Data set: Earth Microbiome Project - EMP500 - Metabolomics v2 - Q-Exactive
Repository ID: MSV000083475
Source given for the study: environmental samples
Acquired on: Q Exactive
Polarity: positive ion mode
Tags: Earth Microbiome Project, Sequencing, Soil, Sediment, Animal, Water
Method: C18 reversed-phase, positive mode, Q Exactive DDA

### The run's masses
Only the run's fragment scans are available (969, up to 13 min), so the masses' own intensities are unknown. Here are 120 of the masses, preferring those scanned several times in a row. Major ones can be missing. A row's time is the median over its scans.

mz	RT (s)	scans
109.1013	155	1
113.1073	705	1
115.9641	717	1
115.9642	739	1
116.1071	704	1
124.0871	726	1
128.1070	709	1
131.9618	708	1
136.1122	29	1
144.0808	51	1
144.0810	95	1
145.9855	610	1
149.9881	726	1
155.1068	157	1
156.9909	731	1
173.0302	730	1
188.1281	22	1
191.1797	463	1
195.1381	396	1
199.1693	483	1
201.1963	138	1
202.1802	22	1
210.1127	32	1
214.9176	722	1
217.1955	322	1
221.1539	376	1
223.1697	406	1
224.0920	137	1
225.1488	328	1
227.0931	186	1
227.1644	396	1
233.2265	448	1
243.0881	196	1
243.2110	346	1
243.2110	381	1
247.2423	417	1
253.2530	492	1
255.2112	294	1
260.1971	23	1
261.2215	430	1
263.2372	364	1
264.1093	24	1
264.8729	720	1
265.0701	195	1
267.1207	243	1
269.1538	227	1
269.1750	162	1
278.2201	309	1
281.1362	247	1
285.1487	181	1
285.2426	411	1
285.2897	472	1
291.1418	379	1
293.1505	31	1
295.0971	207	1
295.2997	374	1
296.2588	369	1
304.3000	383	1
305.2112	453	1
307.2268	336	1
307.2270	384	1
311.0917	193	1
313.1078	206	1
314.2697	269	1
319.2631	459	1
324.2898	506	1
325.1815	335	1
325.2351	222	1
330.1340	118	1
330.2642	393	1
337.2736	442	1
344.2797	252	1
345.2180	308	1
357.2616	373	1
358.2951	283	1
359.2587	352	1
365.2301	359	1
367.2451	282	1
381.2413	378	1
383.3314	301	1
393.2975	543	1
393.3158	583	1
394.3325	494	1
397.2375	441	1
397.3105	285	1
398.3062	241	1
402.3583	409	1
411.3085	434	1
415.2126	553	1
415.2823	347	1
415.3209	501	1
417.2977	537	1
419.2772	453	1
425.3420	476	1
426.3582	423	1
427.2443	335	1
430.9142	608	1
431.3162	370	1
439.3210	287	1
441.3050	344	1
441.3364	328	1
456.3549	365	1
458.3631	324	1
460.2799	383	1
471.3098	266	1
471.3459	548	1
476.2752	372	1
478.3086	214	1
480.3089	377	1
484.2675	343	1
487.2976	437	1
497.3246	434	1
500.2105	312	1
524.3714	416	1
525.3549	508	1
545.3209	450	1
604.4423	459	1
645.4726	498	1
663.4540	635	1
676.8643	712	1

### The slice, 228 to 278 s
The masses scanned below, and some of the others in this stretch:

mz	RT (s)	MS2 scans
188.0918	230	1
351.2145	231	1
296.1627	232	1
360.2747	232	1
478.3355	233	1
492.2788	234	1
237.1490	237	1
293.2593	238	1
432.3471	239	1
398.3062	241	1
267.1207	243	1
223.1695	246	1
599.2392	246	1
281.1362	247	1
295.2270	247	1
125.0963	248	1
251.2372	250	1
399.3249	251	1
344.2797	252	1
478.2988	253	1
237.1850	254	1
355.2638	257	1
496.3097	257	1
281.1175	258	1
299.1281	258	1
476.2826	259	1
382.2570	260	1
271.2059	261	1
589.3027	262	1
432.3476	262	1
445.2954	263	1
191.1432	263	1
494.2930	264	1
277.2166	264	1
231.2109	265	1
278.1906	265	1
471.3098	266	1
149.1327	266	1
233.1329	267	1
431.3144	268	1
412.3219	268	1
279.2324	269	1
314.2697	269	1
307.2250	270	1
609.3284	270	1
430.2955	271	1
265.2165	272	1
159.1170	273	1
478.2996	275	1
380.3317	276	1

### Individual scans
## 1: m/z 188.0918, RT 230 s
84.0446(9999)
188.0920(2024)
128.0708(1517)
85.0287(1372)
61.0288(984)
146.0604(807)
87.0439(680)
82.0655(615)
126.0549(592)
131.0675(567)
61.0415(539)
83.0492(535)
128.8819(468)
Composition C8H14NO4+; not identified further.
Ranked candidates for C8H15NO5 [M+H-H2O]+:
- 2-(Acetylamino)-2,6-Dideoxy-Alpha-Galactopyranose, CC(=O)NC1C(O)OC(C)C(O)C1O (44%)
- N-(3,4,5-trihydroxy-6-methyloxan-2-yl)acetamide, CC(=O)NC1OC(C)C(O)C(O)C1O (5%)
- something else (51%)
Peaks:
- 61.0288 = C2H5O2+ (C6H9NO2 lost)
- 82.0655 = C5H8N+ (C3H6O4 lost)
- 83.0492 = C5H7O+ (C3H7NO3 lost)
- 84.0446 = C4H6NO+ (C4H8O3 lost)
- 85.0287 = C4H5O2+ (C4H9NO2 lost)
- 87.0439 = C4H7O2+ (C4H7NO2 lost)
- 126.0549 = C6H8NO2+ (C2H6O2 lost)
- 128.0708 = C6H10NO2+ (C2H4O2 lost)
- 188.0920 = C8H14NO4+ precursor

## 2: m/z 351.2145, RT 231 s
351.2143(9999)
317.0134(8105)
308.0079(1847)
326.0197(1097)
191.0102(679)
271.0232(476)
Best ion formula, uncertain: C18H32NaO5+. Another ion of the same compound would help confirm this. Some main peaks are unassigned, so the spectrum may be mixed.

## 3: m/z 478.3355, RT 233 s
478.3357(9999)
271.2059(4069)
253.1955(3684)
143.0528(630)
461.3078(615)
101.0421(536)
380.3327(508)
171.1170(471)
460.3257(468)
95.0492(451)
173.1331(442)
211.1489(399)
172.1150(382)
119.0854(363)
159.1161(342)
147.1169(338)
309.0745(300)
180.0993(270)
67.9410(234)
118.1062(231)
Composition C28H48NO3S+; not identified further.
Peaks:
- 95.0492 = C6H7O+
- 101.0421 = C5H9S+
- 119.0854 = C9H11+
- 143.0528 = C7H11OS+
- 147.1169 = C11H15+
- 159.1161 = C12H15+
- 171.1170 = C13H15+
- 172.1150 = C9H18NS+
- 173.1331 = C13H17+
- 211.1489 = C16H19+
- 253.1955 = C19H25+
- 271.2059 = C19H27O+
- 380.3327 = C27H42N+
- 460.3257 = C28H46NO2S+ (H2O lost)
- 461.3078 = C28H45O3S+ (NH3 lost)
- 478.3357 = C28H48NO3S+ precursor

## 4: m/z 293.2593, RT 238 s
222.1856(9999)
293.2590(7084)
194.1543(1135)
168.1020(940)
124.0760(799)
Low-mass fragments fit 124.0760 C7H10NO+. Candidate ion formulas, none certain: C18H33N2O+, score 0.49.

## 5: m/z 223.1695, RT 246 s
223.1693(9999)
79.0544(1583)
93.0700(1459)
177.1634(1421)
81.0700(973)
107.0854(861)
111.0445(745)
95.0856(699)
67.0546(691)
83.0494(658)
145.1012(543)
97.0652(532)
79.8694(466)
Ion C14H23O2+, likely [M+H]+ of C14H22O2; structure open.
Peaks:
- 67.0546 = C5H7+ (C9H16O2 lost)
- 79.0544 = C6H7+ (C8H16O2 lost)
- 81.0700 = C6H9+ (C8H14O2 lost)
- 83.0494 = C5H7O+ (C9H16O lost)
- 93.0700 = C7H9+ (C7H14O2 lost)
- 95.0856 = C7H11+ (C7H12O2 lost)
- 97.0652 = C6H9O+ (C8H14O lost)
- 107.0854 = C8H11+ (C6H12O2 lost)
- 111.0445 = C6H7O2+ (C8H16 lost)
- 145.1012 = C11H13+
- 177.1634 = C13H21+ (CH2O2 lost)
- 223.1693 = C14H23O2+ precursor

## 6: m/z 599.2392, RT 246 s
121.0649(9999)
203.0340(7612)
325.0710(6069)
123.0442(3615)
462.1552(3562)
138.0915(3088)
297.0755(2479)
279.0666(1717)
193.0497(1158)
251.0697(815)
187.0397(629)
Ion C34H35N2O8+, likely [M+H]+ of C34H34N2O8; structure open.
Ranked candidates for C34H34N2O8 [M+H]+:
- O=C(NCCc1ccc(O)cc1)C(=Cc1ccc(O)c(O)c1)C(Cc1ccc(O)c(O)c1)C(=O)NCCc1ccc(O)cc1 (in silico) (16%)
- O=C(NCCc1ccc(O)cc1)C1Cc2cc(O)c(O)cc2C(c2ccc(O)c(O)c2)C1C(=O)NCCc1ccc(O)cc1 (in silico) (4%)
- something else (80%)
Peaks:
- 121.0649 = C8H9O+
- 123.0442 = C7H7O2+
- 138.0915 = C8H12NO+
- 187.0397 = C11H7O3+
- 193.0497 = C10H9O4+
- 203.0340 = C11H7O4+
- 251.0697 = C16H11O3+
- 297.0755 = C17H13O5+
- 325.0710 = C18H13O6+
- 462.1552 = C26H24NO7+ (C8H11NO lost)

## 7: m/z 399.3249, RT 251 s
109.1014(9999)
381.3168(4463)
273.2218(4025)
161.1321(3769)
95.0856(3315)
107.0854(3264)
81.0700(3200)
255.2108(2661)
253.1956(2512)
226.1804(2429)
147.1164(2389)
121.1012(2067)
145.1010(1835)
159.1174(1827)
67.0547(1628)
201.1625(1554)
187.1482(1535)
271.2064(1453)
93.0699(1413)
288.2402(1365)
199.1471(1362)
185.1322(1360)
Best ion formula, uncertain: C27H43O2+. A better scan would help confirm this.
Peaks:
- 67.0547 = C5H7+
- 81.0700 = C6H9+
- 93.0699 = C7H9+
- 95.0856 = C7H11+
- 107.0854 = C8H11+
- 109.1014 = C8H13+
- 145.1010 = C11H13+
- 147.1164 = C11H15+
- 159.1174 = C12H15+
- 161.1321 = C12H17+
- 185.1322 = C14H17+
- 187.1482 = C14H19+
- 253.1956 = C19H25+ (C8H18O2 lost)
- 255.2108 = C19H27+ (C8H16O2 lost)
- 271.2064 = C19H27O+ (C8H16O lost)
- 273.2218 = C19H29O+ (C8H14O lost)

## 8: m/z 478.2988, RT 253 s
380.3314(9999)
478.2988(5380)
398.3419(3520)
Best ion formula, uncertain: C27H44NO4S+.
Peaks:
- 380.3314 = C27H42N+ (H2O4S lost)
- 398.3419 = C27H44NO+ (SO3 lost)
- 478.2988 = C27H44NO4S+ precursor

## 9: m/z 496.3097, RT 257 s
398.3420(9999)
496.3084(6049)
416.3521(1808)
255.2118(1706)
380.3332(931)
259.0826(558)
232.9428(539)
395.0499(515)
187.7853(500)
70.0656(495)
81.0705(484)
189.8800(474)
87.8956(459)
Ion C27H46NO5S+, likely [M+H]+ of C27H45NO5S; structure open.
Ranked candidates for C27H45NO5S [M+H]+:
- CC1CCC2(NC1)OC1CC3C4CCC5CC(OS(=O)(=O)O)CCC5(C)C4CCC3(C)C1C2C (in silico) (13%)
- something else (87%)
Peaks:
- 70.0656 = C4H8N+
- 81.0705 = C6H9+
- 255.2118 = C19H27+
- 398.3420 = C27H44NO+ (H2O4S lost)
- 416.3521 = C27H46NO2+ (SO3 lost)
- 496.3084 = C27H46NO5S+ precursor

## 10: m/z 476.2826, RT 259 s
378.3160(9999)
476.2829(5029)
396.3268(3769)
Best ion formula, uncertain: C27H42NO4S+. A better scan would help confirm this.
Peaks:
- 378.3160 = C27H40N+ (H2O4S lost)
- 396.3268 = C27H42NO+ (SO3 lost)
- 476.2829 = C27H42NO4S+ precursor

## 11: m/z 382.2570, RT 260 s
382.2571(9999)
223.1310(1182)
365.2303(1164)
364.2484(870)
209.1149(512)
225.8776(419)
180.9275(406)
Best ion formula, uncertain: C19H37NNaO5+.
Peaks:
- 209.1149 = C10H18NaO3+ (C9H19NO2 lost)
- 223.1310 = C11H20NaO3+ (C8H17NO2 lost)
- 365.2303 = C19H34NaO5+ (NH3 lost)
- 382.2571 = C19H37NNaO5+ precursor

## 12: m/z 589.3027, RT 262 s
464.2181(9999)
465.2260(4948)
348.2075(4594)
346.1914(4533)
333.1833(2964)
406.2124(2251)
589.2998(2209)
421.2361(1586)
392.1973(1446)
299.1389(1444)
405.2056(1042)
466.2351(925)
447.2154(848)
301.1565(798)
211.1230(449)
Ion C33H41N4O6+, likely [M+H]+ of C33H40N4O6; structure open.
Ranked candidates for C33H40N4O6 [M+H]+:
- CC=C1C(=CC2=NC(=Cc3[nH]c(CC4NC(=O)C(CC)=C4C)c(C)c3CCC(=O)O)C(CCC(=O)O)=C2C)NC(=O)C1C (in silico) (10%)
- something else (90%)
Peaks:
- 211.1230 = C14H15N2+
- 299.1389 = C17H19N2O3+
- 333.1833 = C21H23N3O+•
- 346.1914 = C22H24N3O+
- 348.2075 = C22H26N3O+
- 392.1973 = C23H26N3O3+ (C10H15NO3 lost)
- 405.2056 = C26H29O4+ (C7H12N4O2 lost)
- 406.2124 = C24H28N3O3+ (C9H13NO3 lost)
- 421.2361 = C25H31N3O3+•
- 464.2181 = C26H30N3O5+ (C7H11NO lost)
- 465.2260 = C26H31N3O5+•
- 466.2351 = C26H32N3O5+ (C7H9NO lost)
- 589.2998 = C33H41N4O6+ precursor

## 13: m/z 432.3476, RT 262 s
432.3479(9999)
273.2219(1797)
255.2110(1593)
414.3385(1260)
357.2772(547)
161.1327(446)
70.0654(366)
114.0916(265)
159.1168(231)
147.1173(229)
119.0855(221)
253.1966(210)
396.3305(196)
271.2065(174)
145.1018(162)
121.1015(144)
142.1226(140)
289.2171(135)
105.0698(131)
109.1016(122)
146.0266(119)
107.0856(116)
Ion C27H46NO3+, likely [M+H]+ of C27H45NO3; structure open.
Peaks:
- 70.0654 = C4H8N+
- 105.0698 = C8H9+
- 107.0856 = C8H11+
- 109.1016 = C8H13+
- 114.0916 = C6H12NO+
- 119.0855 = C9H11+
- 142.1226 = C8H16NO+
- 145.1018 = C11H13+
- 147.1173 = C11H15+
- 159.1168 = C12H15+
- 161.1327 = C12H17+
- 255.2110 = C19H27+ (C8H19NO3 lost)
- 271.2065 = C19H27O+ (C8H19NO2 lost)
- 273.2219 = C19H29O+ (C8H17NO2 lost)
- 289.2171 = C19H29O2+ (C8H17NO lost)
- 432.3479 = C27H46NO3+ precursor

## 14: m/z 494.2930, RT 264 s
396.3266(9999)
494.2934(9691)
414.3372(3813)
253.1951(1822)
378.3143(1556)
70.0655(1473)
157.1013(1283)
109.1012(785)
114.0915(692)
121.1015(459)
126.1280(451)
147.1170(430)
Ion C27H44NO5S+, likely [M+H]+ of C27H43NO5S; structure open.
Ranked candidates for C27H43NO5S [M+H]+:
- CC1CCC2(NC1)OC1CC3C4CC=C5CC(OS(=O)(=O)O)CCC5(C)C4CCC3(C)C1C2C (in silico) (14%)
- something else (86%)
Peaks:
- 70.0655 = C4H8N+
- 109.1012 = C8H13+
- 114.0915 = C6H12NO+
- 126.1280 = C8H16N+
- 147.1170 = C11H15+
- 157.1013 = C12H13+
- 253.1951 = C19H25+
- 378.3143 = C24H42O3+•
- 396.3266 = C27H42NO+ (H2O4S lost)
- 414.3372 = C27H44NO2+ (SO3 lost)
- 494.2934 = C27H44NO5S+ precursor

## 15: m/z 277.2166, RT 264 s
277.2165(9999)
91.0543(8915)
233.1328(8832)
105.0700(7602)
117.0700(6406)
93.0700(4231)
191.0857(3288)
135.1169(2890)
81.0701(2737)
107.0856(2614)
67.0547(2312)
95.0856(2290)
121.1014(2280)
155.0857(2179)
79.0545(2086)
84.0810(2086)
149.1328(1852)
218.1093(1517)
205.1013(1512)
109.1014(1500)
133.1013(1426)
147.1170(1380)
Low-mass fragments fit 149.1328 C11H17+, 147.1170 C11H15+, 133.1013 C10H13+, 117.0700 C9H9+, 109.1014 C8H13+, 107.0856 C8H11+, 105.0700 C8H9+, 95.0856 C7H11+, 93.0700 C7H9+, 91.0543 C7H7+, 84.0810 C5H10N+, 81.0701 C6H9+, 79.0545 C6H7+, 67.0547 C5H7+.

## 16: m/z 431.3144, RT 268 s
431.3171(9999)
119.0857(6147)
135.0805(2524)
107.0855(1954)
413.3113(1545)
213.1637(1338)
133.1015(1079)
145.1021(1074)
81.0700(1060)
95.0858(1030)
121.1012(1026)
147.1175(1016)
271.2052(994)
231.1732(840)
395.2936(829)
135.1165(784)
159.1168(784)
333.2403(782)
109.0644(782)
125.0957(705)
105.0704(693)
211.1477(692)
Best ion formula, uncertain: C27H43O4+. A better scan would help confirm this.
Peaks:
- 81.0700 = C6H9+
- 95.0858 = C7H11+
- 105.0704 = C8H9+
- 107.0855 = C8H11+
- 109.0644 = C7H9O+
- 119.0857 = C9H11+
- 125.0957 = C8H13O+
- 133.1015 = C10H13+
- 135.0805 = C9H11O+
- 145.1021 = C11H13+
- 147.1175 = C11H15+
- 159.1168 = C12H15+
- 211.1477 = C16H19+
- 213.1637 = C16H21+
- 271.2052 = C19H27O+ (C8H16O3 lost)
- 431.3171 = C27H43O4+ precursor

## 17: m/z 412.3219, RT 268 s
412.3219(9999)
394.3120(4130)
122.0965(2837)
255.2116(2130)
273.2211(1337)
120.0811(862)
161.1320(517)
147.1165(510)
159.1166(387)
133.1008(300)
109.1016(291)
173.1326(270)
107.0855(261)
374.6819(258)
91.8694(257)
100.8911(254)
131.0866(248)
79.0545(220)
Composition C27H42NO2+; not identified further. Class: Steroids and steroid derivatives.
Peaks:
- 79.0545 = C6H7+
- 107.0855 = C8H11+
- 109.1016 = C8H13+
- 120.0811 = C8H10N+
- 122.0965 = C8H12N+
- 131.0866 = C10H11+
- 133.1008 = C10H13+
- 147.1165 = C11H15+
- 159.1166 = C12H15+
- 161.1320 = C12H17+
- 173.1326 = C13H17+
- 255.2116 = C19H27+ (C8H15NO2 lost)
- 273.2211 = C19H29O+ (C8H13NO lost)
- 394.3120 = C27H40NO+ (H2O lost)
- 412.3219 = C27H42NO2+ precursor

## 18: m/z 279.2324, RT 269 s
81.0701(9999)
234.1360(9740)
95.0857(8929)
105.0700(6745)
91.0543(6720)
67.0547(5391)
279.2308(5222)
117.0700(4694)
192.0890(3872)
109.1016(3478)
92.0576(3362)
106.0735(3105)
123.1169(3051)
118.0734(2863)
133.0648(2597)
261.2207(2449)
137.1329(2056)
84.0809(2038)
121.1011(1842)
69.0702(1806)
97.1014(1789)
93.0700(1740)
Precursor loses H2O to 261.2207. Low-mass fragments fit 137.1329 C10H17+, 123.1169 C9H15+, 109.1016 C8H13+, 105.0700 C8H9+, 97.1014 C7H13+, 95.0857 C7H11+, 93.0700 C7H9+, 91.0543 C7H7+, 81.0701 C6H9+, 69.0702 C5H9+, 67.0547 C5H7+.

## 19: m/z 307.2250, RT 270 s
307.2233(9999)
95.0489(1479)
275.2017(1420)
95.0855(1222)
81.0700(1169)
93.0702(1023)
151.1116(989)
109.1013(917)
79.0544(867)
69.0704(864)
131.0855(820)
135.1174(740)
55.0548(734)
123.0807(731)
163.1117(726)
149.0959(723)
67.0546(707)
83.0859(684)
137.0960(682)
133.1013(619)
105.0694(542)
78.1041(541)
Best ion formula, uncertain: C17H32NaO3+. Another ion of the same compound would help confirm this.
Peaks:
- 55.0548 = C4H7+
- 67.0546 = C5H7+
- 69.0704 = C5H9+
- 79.0544 = C6H7+
- 81.0700 = C6H9+
- 83.0859 = C6H11+
- 93.0702 = C7H9+
- 95.0489 = C6H7O+
- 95.0855 = C7H11+
- 105.0694 = C8H9+
- 109.1013 = C8H13+ (C9H19NaO3 lost)
- 123.0807 = C8H11O+
- 131.0855 = C10H11+
- 133.1013 = C10H13+
- 137.0960 = C9H13O+
- 149.0959 = C10H13O+
- 151.1116 = C10H15O+
- 163.1117 = C11H15O+
- 307.2233 = C17H32NaO3+ precursor

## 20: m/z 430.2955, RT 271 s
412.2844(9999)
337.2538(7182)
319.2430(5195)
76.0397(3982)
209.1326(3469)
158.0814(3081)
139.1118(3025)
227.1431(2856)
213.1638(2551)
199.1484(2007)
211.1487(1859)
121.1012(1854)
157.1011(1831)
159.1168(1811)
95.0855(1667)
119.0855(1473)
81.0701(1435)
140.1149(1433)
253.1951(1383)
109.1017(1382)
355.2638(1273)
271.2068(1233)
Composition C26H40NO4+; not identified further. Class: Steroids and steroid derivatives.
Peaks:
- 76.0397 = C2H6NO2+
- 81.0701 = C6H9+
- 95.0855 = C7H11+
- 109.1017 = C8H13+
- 119.0855 = C9H11+
- 139.1118 = C9H15O+
- 157.1011 = C12H13+
- 158.0814 = C7H12NO3+
- 159.1168 = C12H15+
- 199.1484 = C15H19+
- 209.1326 = C16H17+
- 211.1487 = C16H19+
- 213.1638 = C16H21+
- 227.1431 = C16H19O+
- 253.1951 = C19H25+ (C7H15NO4 lost)
- 271.2068 = C19H27O+ (C7H13NO3 lost)
- 319.2430 = C24H31+
- 337.2538 = C24H33O+ (C2H7NO3 lost)
- 355.2638 = C24H35O2+ (C2H5NO2 lost)
- 412.2844 = C26H38NO3+ (H2O lost)

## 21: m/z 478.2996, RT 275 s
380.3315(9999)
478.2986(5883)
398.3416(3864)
Best ion formula, uncertain: C27H44NO4S+. A better scan would help confirm this.
Peaks:
- 380.3315 = C27H42N+ (H2O4S lost)
- 398.3416 = C27H44NO+ (SO3 lost)
- 478.2986 = C27H44NO4S+ precursor

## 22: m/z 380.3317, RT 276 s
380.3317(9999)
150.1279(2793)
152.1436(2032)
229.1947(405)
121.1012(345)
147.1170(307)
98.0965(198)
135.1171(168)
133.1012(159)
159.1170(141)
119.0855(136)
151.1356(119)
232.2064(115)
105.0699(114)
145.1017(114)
Level 4: C27H42N+.
Peaks:
- 98.0965 = C6H12N+
- 105.0699 = C8H9+
- 119.0855 = C9H11+
- 133.1012 = C10H13+
- 145.1017 = C11H13+
- 147.1170 = C11H15+
- 150.1279 = C10H16N+
- 152.1436 = C10H18N+
- 159.1170 = C12H15+
- 229.1947 = C17H25+ (C10H17N lost)
- 232.2064 = C16H26N+ (C11H16 lost)
- 380.3317 = C27H42N+ precursor

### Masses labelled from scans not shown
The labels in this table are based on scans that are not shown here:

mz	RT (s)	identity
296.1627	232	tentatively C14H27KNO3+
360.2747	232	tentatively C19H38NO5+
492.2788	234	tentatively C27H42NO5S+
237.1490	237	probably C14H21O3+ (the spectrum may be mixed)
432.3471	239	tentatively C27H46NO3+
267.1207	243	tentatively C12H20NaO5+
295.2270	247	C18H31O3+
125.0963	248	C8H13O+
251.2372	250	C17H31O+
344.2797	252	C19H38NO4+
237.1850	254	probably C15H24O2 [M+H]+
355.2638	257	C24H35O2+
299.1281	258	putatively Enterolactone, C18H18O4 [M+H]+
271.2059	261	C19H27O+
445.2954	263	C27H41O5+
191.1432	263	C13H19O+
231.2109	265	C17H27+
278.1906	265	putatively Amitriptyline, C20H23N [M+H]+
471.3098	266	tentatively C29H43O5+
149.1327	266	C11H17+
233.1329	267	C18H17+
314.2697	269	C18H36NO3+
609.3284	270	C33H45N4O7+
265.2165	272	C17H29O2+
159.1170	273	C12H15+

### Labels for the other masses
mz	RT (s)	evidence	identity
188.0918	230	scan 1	C8H14NO4+
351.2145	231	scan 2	tentatively C18H32NaO5+ (the spectrum may be mixed)
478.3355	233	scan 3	C28H48NO3S+
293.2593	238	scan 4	unassigned
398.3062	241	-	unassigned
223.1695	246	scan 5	probably C14H22O2 [M+H]+
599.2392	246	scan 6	probably C34H34N2O8 [M+H]+
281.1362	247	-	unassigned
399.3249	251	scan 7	tentatively C27H43O2+
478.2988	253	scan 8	tentatively C27H44NO4S+
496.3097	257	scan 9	probably C27H45NO5S [M+H]+
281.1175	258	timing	probably [M+H-H2O]+ of the molecule that gives 299.1281 (putatively Enterolactone)
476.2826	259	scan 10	tentatively C27H42NO4S+
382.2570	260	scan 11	tentatively C19H37NNaO5+
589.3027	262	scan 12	probably C33H40N4O6 [M+H]+
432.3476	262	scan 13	probably C27H45NO3 [M+H]+
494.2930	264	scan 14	probably C27H43NO5S [M+H]+
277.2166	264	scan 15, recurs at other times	unassigned (perhaps background, or a peak's tail)
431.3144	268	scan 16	tentatively C27H43O4+
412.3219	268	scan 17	C27H42NO2+
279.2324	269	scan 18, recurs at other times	unassigned (perhaps background, or a peak's tail)
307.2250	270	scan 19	tentatively C17H32NaO3+
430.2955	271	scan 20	C26H40NO4+
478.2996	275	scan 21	tentatively C27H44NO4S+
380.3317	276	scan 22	C27H42N+

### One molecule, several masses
- At 258 s, 2 masses probably come from one molecule, putatively Enterolactone (C18H18O4): 299.1281 [M+H]+ and 281.1175 [M+H-H2O]+.